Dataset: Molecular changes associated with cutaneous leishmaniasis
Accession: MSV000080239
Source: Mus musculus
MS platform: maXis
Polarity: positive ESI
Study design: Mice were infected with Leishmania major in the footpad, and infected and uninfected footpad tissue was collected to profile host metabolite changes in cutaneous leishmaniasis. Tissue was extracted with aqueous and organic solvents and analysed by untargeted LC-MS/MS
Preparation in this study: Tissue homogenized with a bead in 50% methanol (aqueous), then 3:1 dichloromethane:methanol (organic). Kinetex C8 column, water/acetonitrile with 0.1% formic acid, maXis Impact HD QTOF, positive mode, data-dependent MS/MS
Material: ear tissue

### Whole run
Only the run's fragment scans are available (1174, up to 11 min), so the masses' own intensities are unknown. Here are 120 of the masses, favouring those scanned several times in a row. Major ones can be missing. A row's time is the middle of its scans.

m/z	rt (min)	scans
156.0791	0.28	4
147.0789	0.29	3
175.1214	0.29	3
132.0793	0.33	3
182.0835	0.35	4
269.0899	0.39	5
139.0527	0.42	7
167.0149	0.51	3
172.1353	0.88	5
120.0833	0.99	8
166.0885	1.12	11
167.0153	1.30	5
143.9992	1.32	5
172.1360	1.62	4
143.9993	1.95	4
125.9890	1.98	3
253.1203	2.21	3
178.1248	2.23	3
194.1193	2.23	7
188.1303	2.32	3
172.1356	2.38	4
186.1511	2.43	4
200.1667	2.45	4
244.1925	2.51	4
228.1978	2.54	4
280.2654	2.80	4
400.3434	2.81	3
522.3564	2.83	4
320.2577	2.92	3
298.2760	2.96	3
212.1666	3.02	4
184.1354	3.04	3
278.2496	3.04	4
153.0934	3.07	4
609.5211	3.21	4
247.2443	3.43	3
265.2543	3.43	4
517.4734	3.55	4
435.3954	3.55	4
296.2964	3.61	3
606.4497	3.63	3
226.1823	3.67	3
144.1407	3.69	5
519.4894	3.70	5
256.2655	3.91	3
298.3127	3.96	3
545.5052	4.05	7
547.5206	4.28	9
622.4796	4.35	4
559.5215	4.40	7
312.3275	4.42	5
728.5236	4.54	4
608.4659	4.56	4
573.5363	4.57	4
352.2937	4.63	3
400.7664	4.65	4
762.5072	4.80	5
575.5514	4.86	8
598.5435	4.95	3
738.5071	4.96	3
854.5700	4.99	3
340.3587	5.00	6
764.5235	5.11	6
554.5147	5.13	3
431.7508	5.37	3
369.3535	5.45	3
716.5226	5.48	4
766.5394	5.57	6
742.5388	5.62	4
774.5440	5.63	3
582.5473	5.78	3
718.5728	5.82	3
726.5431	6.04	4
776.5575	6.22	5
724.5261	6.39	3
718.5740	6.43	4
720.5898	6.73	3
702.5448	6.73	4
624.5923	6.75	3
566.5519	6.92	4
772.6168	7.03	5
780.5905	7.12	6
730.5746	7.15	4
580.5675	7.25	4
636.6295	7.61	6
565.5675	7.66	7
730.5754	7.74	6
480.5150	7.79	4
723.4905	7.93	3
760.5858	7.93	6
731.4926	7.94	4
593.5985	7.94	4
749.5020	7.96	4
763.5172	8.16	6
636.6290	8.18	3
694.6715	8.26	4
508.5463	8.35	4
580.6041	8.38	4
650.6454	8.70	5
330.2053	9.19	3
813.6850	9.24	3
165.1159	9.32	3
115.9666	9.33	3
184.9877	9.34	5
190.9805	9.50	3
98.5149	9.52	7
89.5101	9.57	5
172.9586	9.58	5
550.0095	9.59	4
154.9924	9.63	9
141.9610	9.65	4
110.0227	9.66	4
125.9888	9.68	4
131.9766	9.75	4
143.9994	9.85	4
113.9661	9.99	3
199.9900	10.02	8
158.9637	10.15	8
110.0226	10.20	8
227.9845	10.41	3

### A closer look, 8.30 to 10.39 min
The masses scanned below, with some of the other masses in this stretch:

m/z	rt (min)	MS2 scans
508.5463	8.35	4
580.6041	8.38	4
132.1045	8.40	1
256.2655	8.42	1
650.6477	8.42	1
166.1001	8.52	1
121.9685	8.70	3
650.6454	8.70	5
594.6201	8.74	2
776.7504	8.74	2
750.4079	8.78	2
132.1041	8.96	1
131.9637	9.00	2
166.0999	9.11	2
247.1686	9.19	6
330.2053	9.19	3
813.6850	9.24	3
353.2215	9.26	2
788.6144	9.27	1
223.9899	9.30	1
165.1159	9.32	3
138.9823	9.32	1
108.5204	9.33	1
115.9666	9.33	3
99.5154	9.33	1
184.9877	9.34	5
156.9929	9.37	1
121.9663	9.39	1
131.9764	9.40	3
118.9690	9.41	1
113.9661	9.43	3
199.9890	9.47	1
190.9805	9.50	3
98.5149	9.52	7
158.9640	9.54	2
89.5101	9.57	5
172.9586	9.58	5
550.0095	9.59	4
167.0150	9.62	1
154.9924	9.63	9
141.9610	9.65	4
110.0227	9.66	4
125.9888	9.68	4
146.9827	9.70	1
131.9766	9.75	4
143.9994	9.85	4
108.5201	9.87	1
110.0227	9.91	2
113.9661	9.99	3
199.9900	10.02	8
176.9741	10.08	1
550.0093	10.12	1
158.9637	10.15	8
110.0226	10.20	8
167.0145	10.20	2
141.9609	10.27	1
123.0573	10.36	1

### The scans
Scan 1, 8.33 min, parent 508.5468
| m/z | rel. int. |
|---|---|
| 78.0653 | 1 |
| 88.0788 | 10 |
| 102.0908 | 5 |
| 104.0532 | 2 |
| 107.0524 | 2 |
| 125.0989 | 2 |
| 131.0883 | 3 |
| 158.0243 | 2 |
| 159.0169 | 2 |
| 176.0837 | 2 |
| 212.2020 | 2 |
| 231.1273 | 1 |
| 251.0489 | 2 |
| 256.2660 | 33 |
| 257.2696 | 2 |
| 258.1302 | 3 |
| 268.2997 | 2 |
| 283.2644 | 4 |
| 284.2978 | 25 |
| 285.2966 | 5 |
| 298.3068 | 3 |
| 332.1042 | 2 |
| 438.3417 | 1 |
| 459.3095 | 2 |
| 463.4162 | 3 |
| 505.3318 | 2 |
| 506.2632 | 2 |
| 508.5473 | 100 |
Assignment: Ion C34H70NO+, likely [M+H]+ of C34H69NO; structure open. (p = 0.75). Class: Fatty Acyls.
Fragment ions:
102.0908: C5H12NO+
212.2020: C13H26NO+
256.2660: C16H34NO+
268.2997: C18H38N+
284.2978: C18H38NO+
508.5473: C34H70NO+ precursor
Possible structures for C34H69NO [M+H]+ (probability):
N-octadecylhexadecanamide, CCCCCCCCCCCCCCCCCCNC(=O)CCCCCCCCCCCCCCC, p=38%
N-hexadecyloctadecanamide, CCCCCCCCCCCCCCCCCC(=O)NCCCCCCCCCCCCCCCC, p=18%
something else, p=44%

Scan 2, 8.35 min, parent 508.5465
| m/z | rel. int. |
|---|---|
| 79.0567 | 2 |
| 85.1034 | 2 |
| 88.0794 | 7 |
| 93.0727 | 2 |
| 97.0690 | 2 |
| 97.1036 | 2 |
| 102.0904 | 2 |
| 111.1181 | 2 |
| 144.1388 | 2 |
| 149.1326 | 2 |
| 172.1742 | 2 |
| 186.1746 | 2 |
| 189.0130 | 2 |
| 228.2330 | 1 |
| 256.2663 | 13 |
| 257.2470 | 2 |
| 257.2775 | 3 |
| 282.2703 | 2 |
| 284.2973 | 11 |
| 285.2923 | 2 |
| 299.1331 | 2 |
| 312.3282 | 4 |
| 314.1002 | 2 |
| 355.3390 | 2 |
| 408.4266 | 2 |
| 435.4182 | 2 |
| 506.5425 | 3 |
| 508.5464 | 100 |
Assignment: Ion formula probably C34H70NO+.

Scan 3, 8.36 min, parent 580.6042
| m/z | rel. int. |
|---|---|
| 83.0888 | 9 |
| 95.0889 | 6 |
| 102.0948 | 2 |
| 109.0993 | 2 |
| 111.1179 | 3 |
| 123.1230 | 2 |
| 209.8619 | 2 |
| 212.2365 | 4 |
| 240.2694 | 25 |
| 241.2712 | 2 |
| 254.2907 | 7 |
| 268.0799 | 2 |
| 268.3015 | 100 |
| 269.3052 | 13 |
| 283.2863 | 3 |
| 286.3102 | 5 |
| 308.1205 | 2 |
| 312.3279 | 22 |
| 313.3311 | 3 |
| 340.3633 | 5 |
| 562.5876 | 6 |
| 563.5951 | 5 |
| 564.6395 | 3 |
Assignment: Ion C38H78NO2+, likely [M+H]+ of C38H77NO2; structure open. (p = 0.71).
Fragment ions:
240.2694: C16H34N+
268.3015: C18H38N+
286.3102: C18H40NO+
312.3279: C20H42NO+
562.5876: C38H76NO+ loss of H2O
Possible structures for C38H77NO2 [M+H]+ (probability):
N-(1-hydroxyoctadecan-2-yl)icosanamide, CCCCCCCCCCCCCCCCCCCC(=O)NC(CO)CCCCCCCCCCCCCCCC, p=8%
N-[(2S,3R)-3-hydroxyoctadecan-2-yl]icosanamide, CCCCCCCCCCCCCCCCCCCC(=O)NC(C)C(O)CCCCCCCCCCCCCCC, p=3%
something else, p=89%

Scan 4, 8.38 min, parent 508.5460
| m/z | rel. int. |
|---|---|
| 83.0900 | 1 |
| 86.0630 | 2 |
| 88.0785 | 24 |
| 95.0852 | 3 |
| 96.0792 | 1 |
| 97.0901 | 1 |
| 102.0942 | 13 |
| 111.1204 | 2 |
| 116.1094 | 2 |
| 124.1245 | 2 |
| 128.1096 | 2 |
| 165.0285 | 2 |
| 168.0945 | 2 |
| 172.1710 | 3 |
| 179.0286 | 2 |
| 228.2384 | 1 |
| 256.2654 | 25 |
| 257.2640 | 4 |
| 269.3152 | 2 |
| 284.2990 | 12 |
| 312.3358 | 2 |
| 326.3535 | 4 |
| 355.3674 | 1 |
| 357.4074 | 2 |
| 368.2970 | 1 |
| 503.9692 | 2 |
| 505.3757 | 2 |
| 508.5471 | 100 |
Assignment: Ion C34H70NO+, likely [M+H]+ of C34H69NO; structure open.

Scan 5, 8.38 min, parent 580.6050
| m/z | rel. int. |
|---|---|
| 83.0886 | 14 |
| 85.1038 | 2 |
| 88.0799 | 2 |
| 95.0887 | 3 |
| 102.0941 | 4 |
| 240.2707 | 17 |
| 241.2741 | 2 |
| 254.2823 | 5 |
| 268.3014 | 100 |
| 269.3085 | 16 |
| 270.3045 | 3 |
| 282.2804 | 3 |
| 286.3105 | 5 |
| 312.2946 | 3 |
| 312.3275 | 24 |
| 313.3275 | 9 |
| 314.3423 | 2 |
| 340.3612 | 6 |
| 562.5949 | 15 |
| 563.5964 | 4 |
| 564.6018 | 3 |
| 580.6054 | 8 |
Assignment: Ion C38H78NO2+, likely [M+H]+ of C38H77NO2; structure open. (p = 0.71).
Fragment ions:
240.2707: C16H34N+
254.2823: C17H36N+
268.3014: C18H38N+
286.3105: C18H40NO+
312.3275: C20H42NO+
340.3612: C22H46NO+
562.5949: C38H76NO+ loss of H2O
580.6054: C38H78NO2+ precursor
Possible structures for C38H77NO2 [M+H]+ (probability):
N-(1-hydroxyoctadecan-2-yl)icosanamide, CCCCCCCCCCCCCCCCCCCC(=O)NC(CO)CCCCCCCCCCCCCCCC, p=8%
N-[(2S,3R)-3-hydroxyoctadecan-2-yl]icosanamide, CCCCCCCCCCCCCCCCCCCC(=O)NC(C)C(O)CCCCCCCCCCCCCCC, p=3%
something else, p=89%

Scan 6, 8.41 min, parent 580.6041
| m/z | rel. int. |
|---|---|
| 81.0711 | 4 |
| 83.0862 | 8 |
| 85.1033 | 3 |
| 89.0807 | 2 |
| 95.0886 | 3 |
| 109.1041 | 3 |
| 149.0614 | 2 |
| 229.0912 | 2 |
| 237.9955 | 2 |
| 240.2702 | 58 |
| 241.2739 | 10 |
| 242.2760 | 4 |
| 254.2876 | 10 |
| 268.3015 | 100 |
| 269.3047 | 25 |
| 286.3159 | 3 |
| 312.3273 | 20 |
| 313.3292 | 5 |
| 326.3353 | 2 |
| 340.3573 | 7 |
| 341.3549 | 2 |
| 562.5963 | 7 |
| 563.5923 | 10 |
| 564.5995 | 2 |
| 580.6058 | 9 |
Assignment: Ion C38H78NO2+, likely [M+H]+ of C38H77NO2; structure open. (p = 0.76).
Fragment ions:
81.0711: C6H9+
83.0862: C6H11+
240.2702: C16H34N+
268.3015: C18H38N+
312.3273: C20H42NO+
340.3573: C22H46NO+
562.5963: C38H76NO+ loss of H2O
580.6058: C38H78NO2+ precursor
Possible structures for C38H77NO2 [M+H]+ (probability):
N-[(2S,3R)-3-hydroxyoctadecan-2-yl]icosanamide, CCCCCCCCCCCCCCCCCCCC(=O)NC(C)C(O)CCCCCCCCCCCCCCC, p=7%
CCCCCCCCCCCCCCCCCCCCCC(=O)NC(C)C(O)CCCCCCCCCCCCC (in silico), p=5%
CCCCCCCCCCCCCCCCCCCCCC(=O)NC(O)CCCCCCCCCCCCCCC (in silico), p=4%
something else, p=84%

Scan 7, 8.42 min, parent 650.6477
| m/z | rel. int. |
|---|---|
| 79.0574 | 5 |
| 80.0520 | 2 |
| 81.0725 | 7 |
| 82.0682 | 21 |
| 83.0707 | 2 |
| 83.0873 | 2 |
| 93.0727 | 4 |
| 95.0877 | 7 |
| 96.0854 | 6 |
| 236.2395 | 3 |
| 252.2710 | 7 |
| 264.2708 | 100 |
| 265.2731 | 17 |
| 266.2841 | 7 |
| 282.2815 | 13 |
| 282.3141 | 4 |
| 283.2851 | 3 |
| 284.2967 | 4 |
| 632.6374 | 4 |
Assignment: Level 3: Cer 18:1;O2/24:0 | C42H83NO3 | [M+H]+. Double-bond positions are not determined.
Fragment ions:
252.2710: C17H34N+
264.2708: C18H34N+
266.2841: C18H36N+
282.2815: C18H36NO+
282.3141: C19H40N+
284.2967: C18H38NO+

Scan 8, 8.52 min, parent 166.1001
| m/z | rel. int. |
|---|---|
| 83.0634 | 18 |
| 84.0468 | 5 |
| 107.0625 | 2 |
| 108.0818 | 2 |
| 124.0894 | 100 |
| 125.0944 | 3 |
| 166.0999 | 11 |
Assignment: Ion C8H12N3O+, likely [M+H]+ of C8H11N3O; structure open.

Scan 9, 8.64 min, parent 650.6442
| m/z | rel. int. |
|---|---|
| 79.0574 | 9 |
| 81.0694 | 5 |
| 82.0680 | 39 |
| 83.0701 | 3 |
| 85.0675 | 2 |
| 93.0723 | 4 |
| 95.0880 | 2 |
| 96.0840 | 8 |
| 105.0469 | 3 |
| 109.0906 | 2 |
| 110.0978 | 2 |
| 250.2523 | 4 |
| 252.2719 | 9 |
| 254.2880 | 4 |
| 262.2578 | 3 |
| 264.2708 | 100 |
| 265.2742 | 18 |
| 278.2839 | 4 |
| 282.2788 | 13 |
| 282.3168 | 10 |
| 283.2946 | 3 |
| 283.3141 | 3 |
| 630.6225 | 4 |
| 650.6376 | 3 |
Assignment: Fragments are those of a ceramide. Mass fits Cer 18:1;O2/24:0, C42H83NO3, as [M+H]+.
Fragment ions:
81.0694: C6H9+
250.2523: C17H32N+
264.2708: C18H34N+
282.2788: C18H36NO+
282.3168: C19H40N+

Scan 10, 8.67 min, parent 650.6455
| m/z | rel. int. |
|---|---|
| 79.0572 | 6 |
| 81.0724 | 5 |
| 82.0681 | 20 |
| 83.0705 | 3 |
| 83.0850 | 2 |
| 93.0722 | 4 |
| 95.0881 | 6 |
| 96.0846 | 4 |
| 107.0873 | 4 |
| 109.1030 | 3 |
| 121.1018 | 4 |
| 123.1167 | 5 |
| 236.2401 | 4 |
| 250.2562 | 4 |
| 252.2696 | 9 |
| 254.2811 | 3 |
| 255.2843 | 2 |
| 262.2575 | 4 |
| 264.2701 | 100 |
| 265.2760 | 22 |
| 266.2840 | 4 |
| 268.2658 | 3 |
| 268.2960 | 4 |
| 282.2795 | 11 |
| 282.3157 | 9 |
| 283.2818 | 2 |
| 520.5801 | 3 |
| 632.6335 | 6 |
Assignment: Level 3: Cer 18:1;O2/24:0 | C42H83NO3 | [M+H]+.
Fragment ions:
107.0873: C8H11+
123.1167: C9H15+
252.2696: C17H34N+
264.2701: C18H34N+
282.2795: C18H36NO+
282.3157: C19H40N+
632.6335: C42H82NO2+ loss of H2O

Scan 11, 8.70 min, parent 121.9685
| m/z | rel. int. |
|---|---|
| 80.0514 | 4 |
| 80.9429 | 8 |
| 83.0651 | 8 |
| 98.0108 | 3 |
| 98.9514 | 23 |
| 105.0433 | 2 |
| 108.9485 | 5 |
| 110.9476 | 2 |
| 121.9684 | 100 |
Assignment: Likely inorganic or metal-containing ion. (p = 0.80)

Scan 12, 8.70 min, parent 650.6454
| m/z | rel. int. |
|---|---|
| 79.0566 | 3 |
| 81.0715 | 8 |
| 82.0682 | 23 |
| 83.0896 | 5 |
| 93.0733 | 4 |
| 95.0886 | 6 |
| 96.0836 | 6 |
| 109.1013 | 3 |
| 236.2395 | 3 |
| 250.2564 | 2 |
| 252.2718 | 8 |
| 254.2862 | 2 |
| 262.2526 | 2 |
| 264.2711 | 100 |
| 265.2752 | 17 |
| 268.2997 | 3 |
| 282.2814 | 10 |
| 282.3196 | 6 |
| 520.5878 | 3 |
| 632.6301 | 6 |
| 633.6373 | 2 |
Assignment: Fragments are those of a ceramide. Mass fits Cer 18:1;O2/24:0, C42H83NO3, as [M+H]+.
Fragment ions:
81.0715: C6H9+
264.2711: C18H34N+
282.2814: C18H36NO+
632.6301: C42H82NO2+ loss of H2O

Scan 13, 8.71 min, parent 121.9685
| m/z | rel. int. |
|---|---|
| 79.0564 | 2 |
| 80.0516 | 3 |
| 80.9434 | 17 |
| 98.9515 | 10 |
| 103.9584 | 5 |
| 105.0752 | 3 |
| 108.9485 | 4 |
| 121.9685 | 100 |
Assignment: Likely inorganic or metal-containing ion. (p = 0.80)

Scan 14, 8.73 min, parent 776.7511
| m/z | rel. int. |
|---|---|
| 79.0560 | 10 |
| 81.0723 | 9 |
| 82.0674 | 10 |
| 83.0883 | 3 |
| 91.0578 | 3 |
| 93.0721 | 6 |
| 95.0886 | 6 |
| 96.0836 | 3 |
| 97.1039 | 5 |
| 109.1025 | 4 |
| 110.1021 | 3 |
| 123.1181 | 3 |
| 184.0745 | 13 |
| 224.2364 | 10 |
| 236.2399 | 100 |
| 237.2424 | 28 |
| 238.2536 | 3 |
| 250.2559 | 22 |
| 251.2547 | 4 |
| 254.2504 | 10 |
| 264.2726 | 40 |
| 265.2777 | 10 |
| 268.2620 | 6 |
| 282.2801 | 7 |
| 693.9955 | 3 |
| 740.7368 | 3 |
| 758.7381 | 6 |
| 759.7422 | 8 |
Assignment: Ion formula probably C50H98NO4+. (p = 0.68).
Fragment ions:
79.0560: C6H7+
224.2364: C15H30N+
236.2399: C16H30N+
250.2559: C17H32N+
254.2504: C16H32NO+
268.2620: C17H34NO+
282.2801: C18H36NO+
758.7381: C50H96NO3+ loss of H2O

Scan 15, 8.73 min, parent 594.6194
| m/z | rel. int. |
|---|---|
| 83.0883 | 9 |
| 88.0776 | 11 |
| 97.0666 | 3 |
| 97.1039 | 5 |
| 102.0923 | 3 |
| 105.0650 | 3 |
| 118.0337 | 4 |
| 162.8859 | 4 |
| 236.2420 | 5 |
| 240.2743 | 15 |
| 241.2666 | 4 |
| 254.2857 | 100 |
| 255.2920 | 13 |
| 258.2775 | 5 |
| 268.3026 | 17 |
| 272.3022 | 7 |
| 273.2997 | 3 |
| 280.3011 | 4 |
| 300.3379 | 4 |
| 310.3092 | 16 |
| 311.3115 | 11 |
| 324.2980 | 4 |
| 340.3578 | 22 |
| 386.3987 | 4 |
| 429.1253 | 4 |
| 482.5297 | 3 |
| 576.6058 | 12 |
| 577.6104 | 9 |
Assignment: Formula candidates: C39H80NO2+, score 0.92. If right, neutral C39H79NO2, [M+H]+. Under C39H80NO2+: fragments: 576.6058 C39H78NO+, 340.3578 C22H46NO+, 310.3092 C20H40NO+, 268.3026 C18H38N+, 258.2775 C16H36NO+, 254.2857 C17H36N+. Neutral losses: H2O to 576.6058.

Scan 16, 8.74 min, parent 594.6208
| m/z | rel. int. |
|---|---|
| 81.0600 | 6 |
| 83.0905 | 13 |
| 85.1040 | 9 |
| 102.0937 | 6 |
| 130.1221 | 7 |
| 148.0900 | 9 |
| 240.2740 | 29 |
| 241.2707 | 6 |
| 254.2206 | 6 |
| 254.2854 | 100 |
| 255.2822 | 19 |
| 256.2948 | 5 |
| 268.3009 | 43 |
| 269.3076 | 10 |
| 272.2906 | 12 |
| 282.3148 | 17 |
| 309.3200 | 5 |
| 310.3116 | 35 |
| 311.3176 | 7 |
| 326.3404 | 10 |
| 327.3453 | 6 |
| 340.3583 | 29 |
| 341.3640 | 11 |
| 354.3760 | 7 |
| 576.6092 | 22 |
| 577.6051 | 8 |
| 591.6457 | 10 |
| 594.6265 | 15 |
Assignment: Formula candidates: C39H80NO2+, score 0.86. If right, neutral C39H79NO2, [M+H]+. Under C39H80NO2+: fragment formulas: 576.6092 C39H78NO+, 354.3760 C23H48NO+, 340.3583 C22H46NO+, 326.3404 C21H44NO+, 310.3116 C20H40NO+, 282.3148 C19H40N+, 268.3009 C18H38N+, 254.2854 C17H36N+, 130.1221 C7H16NO+. Neutral losses: H2O to 576.6092.

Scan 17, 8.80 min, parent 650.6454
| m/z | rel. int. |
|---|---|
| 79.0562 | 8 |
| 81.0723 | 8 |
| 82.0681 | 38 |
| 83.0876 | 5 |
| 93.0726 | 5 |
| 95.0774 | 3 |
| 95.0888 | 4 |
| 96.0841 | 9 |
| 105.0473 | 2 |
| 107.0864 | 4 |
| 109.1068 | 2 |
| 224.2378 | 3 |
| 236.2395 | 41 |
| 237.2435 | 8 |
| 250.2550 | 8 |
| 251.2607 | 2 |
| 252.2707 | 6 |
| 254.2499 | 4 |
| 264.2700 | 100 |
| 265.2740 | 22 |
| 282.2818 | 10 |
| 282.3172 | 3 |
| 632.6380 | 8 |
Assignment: [M+H]+ of Cer 42:1;O2, C42H83NO3 (rule-based lipid annotation). Only the total of carbons and double bonds is known.
Fragment ions:
107.0864: C8H11+
236.2395: C16H30N+
250.2550: C17H32N+
252.2707: C17H34N+
264.2700: C18H34N+
282.2818: C18H36NO+
632.6380: C42H82NO2+ loss of H2O

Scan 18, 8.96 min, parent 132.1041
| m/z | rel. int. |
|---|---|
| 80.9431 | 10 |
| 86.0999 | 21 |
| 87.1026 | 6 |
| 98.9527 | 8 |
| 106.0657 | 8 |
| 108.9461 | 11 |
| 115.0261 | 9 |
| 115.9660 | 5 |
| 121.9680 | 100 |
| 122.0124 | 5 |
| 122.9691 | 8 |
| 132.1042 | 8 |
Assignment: Neutral losses: CH2O2 to 86.0999.

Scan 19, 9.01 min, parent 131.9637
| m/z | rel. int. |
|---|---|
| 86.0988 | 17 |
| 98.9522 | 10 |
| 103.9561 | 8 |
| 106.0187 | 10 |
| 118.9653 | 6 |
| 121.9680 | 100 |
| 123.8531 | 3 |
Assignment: Likely inorganic or metal-containing ion. A better scan would help confirm this. (p = 0.75)

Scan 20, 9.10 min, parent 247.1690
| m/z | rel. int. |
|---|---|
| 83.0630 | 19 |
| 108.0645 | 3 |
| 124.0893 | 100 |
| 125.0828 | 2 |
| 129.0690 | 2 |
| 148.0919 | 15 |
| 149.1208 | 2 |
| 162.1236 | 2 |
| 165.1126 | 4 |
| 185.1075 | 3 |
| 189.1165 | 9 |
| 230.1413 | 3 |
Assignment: Possibly a dimer of the ion at 124.0893. Formula candidates: C16H23O2+, score 0.52.

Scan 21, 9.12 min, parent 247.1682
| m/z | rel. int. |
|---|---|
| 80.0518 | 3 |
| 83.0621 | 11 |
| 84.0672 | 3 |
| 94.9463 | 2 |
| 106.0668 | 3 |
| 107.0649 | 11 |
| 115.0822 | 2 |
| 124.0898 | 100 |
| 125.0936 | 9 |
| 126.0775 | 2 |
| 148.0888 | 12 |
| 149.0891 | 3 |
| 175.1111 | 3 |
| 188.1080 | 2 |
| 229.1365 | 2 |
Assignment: Possibly a dimer of the ion at 124.0898. Formula candidates: C16H23O2+, score 0.32. By mass alone: 83.0621 C4H7N2+.

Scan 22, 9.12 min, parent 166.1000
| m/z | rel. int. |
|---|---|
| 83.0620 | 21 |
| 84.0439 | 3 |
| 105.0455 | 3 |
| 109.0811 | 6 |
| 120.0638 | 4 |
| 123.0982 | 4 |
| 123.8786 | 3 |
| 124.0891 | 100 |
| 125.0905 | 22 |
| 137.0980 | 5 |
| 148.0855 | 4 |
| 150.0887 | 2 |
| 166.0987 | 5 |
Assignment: Neutral losses: C2H2O to 124.0891. By mass alone: 83.0620 C4H7N2+.

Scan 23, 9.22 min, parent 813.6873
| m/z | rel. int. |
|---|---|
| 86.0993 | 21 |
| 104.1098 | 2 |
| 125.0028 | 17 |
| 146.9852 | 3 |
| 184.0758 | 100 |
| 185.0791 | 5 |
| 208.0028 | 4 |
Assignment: Lipid SM 42:2;O2 (C47H93N2O6P, [M+H]+); chains and positions are not fixed. (p = 0.99).
Fragment ions:
184.0758: C12H10NO+

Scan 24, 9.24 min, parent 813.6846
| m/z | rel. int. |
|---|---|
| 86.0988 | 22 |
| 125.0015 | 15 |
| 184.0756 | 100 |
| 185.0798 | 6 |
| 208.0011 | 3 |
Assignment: sphingomyelin; SM 42:2;O2; C47H93N2O6P; [M+H]+. Sum composition; the individual chains are not resolved.
Fragment ions:
125.0015: C2H6O4P+

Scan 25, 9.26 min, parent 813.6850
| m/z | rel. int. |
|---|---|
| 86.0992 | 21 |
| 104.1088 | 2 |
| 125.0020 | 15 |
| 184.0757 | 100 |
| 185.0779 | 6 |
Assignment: SM 42:2;O2, C47H93N2O6P, [M+H]+; sphingomyelin by its class-specific fragments.
Fragment ions:
184.0757: C12H10NO+

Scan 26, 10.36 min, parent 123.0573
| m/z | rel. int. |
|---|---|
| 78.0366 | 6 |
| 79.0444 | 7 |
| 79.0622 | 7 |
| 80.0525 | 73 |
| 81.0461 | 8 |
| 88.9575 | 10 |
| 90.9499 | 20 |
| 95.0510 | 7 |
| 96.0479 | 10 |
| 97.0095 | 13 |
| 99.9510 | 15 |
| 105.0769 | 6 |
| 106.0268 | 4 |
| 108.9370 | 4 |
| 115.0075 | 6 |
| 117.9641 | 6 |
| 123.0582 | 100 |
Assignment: Neutral losses: C2H2O to 81.0461, HNCO to 80.0525. By mass alone: 95.0510 C6H7O+, 81.0461 C4H5N2+.

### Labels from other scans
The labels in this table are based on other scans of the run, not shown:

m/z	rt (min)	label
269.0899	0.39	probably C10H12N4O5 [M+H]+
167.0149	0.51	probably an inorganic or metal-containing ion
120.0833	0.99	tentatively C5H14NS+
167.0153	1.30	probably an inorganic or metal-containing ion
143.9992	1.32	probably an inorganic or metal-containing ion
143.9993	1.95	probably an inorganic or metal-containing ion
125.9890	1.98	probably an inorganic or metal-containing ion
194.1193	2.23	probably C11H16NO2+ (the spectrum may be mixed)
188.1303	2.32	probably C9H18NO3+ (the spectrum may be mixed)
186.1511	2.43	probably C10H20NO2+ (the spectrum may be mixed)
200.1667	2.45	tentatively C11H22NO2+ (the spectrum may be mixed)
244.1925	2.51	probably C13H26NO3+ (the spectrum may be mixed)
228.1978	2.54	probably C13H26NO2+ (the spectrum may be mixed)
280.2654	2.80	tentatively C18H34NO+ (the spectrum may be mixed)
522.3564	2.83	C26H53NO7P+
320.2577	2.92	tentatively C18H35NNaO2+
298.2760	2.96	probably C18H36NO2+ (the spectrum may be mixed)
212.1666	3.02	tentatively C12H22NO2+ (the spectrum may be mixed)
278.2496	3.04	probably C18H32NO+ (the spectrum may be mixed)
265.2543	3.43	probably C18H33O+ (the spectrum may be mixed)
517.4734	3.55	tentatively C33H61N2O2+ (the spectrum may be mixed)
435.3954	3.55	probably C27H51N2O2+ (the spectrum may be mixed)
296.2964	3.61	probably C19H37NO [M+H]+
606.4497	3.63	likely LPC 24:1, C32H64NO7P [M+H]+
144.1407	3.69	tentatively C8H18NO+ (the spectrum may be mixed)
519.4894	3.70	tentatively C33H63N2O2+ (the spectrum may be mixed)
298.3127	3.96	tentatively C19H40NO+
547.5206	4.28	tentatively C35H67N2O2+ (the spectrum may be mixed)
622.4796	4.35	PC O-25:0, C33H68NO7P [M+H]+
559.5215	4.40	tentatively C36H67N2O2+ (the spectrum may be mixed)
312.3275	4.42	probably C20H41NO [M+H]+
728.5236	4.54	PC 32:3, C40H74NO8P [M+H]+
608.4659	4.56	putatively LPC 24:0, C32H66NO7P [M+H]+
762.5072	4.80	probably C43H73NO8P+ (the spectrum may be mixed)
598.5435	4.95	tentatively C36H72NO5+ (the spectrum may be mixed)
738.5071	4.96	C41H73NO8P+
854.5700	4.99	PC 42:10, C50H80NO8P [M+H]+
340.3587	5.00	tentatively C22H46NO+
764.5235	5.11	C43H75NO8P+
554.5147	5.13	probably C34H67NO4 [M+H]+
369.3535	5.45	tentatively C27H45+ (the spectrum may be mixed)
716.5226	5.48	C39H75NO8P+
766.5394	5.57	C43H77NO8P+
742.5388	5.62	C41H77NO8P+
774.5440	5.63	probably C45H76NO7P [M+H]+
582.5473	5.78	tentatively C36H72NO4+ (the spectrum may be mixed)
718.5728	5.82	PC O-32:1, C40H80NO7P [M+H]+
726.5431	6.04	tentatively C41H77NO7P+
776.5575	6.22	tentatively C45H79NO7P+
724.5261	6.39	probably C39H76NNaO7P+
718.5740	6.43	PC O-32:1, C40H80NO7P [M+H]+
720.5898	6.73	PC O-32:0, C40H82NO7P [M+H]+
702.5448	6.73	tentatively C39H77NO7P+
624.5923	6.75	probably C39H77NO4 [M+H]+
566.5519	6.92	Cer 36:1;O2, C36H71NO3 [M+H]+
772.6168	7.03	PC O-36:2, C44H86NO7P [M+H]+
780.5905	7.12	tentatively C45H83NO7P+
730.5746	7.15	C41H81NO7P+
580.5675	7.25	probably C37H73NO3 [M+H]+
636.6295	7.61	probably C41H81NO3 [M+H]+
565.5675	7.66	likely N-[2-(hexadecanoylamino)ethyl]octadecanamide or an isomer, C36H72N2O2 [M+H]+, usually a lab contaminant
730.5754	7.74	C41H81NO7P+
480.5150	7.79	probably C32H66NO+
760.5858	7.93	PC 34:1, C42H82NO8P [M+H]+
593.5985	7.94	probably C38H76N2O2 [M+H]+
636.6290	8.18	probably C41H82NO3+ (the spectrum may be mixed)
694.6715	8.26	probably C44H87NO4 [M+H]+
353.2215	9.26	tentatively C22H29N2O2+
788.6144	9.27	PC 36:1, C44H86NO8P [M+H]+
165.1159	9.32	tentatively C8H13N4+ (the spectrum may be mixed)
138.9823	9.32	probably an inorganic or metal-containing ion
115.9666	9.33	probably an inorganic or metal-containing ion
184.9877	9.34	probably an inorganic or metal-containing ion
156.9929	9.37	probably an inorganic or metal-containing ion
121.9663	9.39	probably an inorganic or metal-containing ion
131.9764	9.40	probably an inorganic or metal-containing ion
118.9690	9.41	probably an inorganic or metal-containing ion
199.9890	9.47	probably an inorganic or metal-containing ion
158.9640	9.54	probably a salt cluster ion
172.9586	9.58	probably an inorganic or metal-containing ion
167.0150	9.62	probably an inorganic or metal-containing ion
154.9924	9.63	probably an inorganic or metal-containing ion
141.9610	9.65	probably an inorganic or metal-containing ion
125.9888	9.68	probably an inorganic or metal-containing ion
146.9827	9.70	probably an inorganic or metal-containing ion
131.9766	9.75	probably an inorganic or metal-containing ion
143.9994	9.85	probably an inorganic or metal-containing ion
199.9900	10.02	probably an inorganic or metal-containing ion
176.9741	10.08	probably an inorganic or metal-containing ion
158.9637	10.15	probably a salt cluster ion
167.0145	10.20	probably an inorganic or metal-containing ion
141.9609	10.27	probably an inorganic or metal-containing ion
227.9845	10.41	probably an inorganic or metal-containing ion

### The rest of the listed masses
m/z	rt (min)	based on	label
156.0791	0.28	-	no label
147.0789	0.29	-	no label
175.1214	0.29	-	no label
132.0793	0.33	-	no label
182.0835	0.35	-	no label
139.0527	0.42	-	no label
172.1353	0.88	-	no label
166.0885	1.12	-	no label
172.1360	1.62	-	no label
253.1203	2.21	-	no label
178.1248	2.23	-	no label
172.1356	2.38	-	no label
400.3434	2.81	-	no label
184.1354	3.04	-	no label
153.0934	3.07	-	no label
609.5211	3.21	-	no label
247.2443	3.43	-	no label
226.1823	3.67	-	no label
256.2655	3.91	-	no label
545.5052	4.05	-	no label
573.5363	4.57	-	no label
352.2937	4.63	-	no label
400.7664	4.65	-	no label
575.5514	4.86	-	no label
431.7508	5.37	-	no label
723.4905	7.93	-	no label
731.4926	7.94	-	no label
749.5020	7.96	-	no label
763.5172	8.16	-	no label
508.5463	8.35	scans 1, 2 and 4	probably C34H69NO [M+H]+
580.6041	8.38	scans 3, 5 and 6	probably C38H77NO2 [M+H]+
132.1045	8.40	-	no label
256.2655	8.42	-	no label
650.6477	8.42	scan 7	Cer 18:1;O2/24:0, C42H83NO3 [M+H]+
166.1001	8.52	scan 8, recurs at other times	probably C8H11N3O [M+H]+ (perhaps background, or a peak's tail)
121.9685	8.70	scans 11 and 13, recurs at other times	probably an inorganic or metal-containing ion (perhaps background, or a peak's tail)
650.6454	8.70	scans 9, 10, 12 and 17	Cer 18:1;O2/24:0, C42H83NO3 [M+H]+
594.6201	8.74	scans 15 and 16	no label
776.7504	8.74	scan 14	tentatively C50H98NO4+
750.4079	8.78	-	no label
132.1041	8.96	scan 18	no label
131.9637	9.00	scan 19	probably an inorganic or metal-containing ion
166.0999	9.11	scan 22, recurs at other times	no label (perhaps background, or a peak's tail)
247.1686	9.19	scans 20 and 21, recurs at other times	no label (perhaps background, or a peak's tail)
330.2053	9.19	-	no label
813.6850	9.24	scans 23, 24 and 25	SM 42:2;O2, C47H93N2O6P [M+H]+
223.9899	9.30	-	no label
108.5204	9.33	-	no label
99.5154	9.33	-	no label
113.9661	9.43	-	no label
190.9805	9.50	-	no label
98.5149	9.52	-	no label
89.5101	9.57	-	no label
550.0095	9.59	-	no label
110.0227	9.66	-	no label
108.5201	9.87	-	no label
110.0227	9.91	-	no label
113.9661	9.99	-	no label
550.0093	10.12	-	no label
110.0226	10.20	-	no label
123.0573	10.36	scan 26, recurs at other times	no label (perhaps background, or a peak's tail)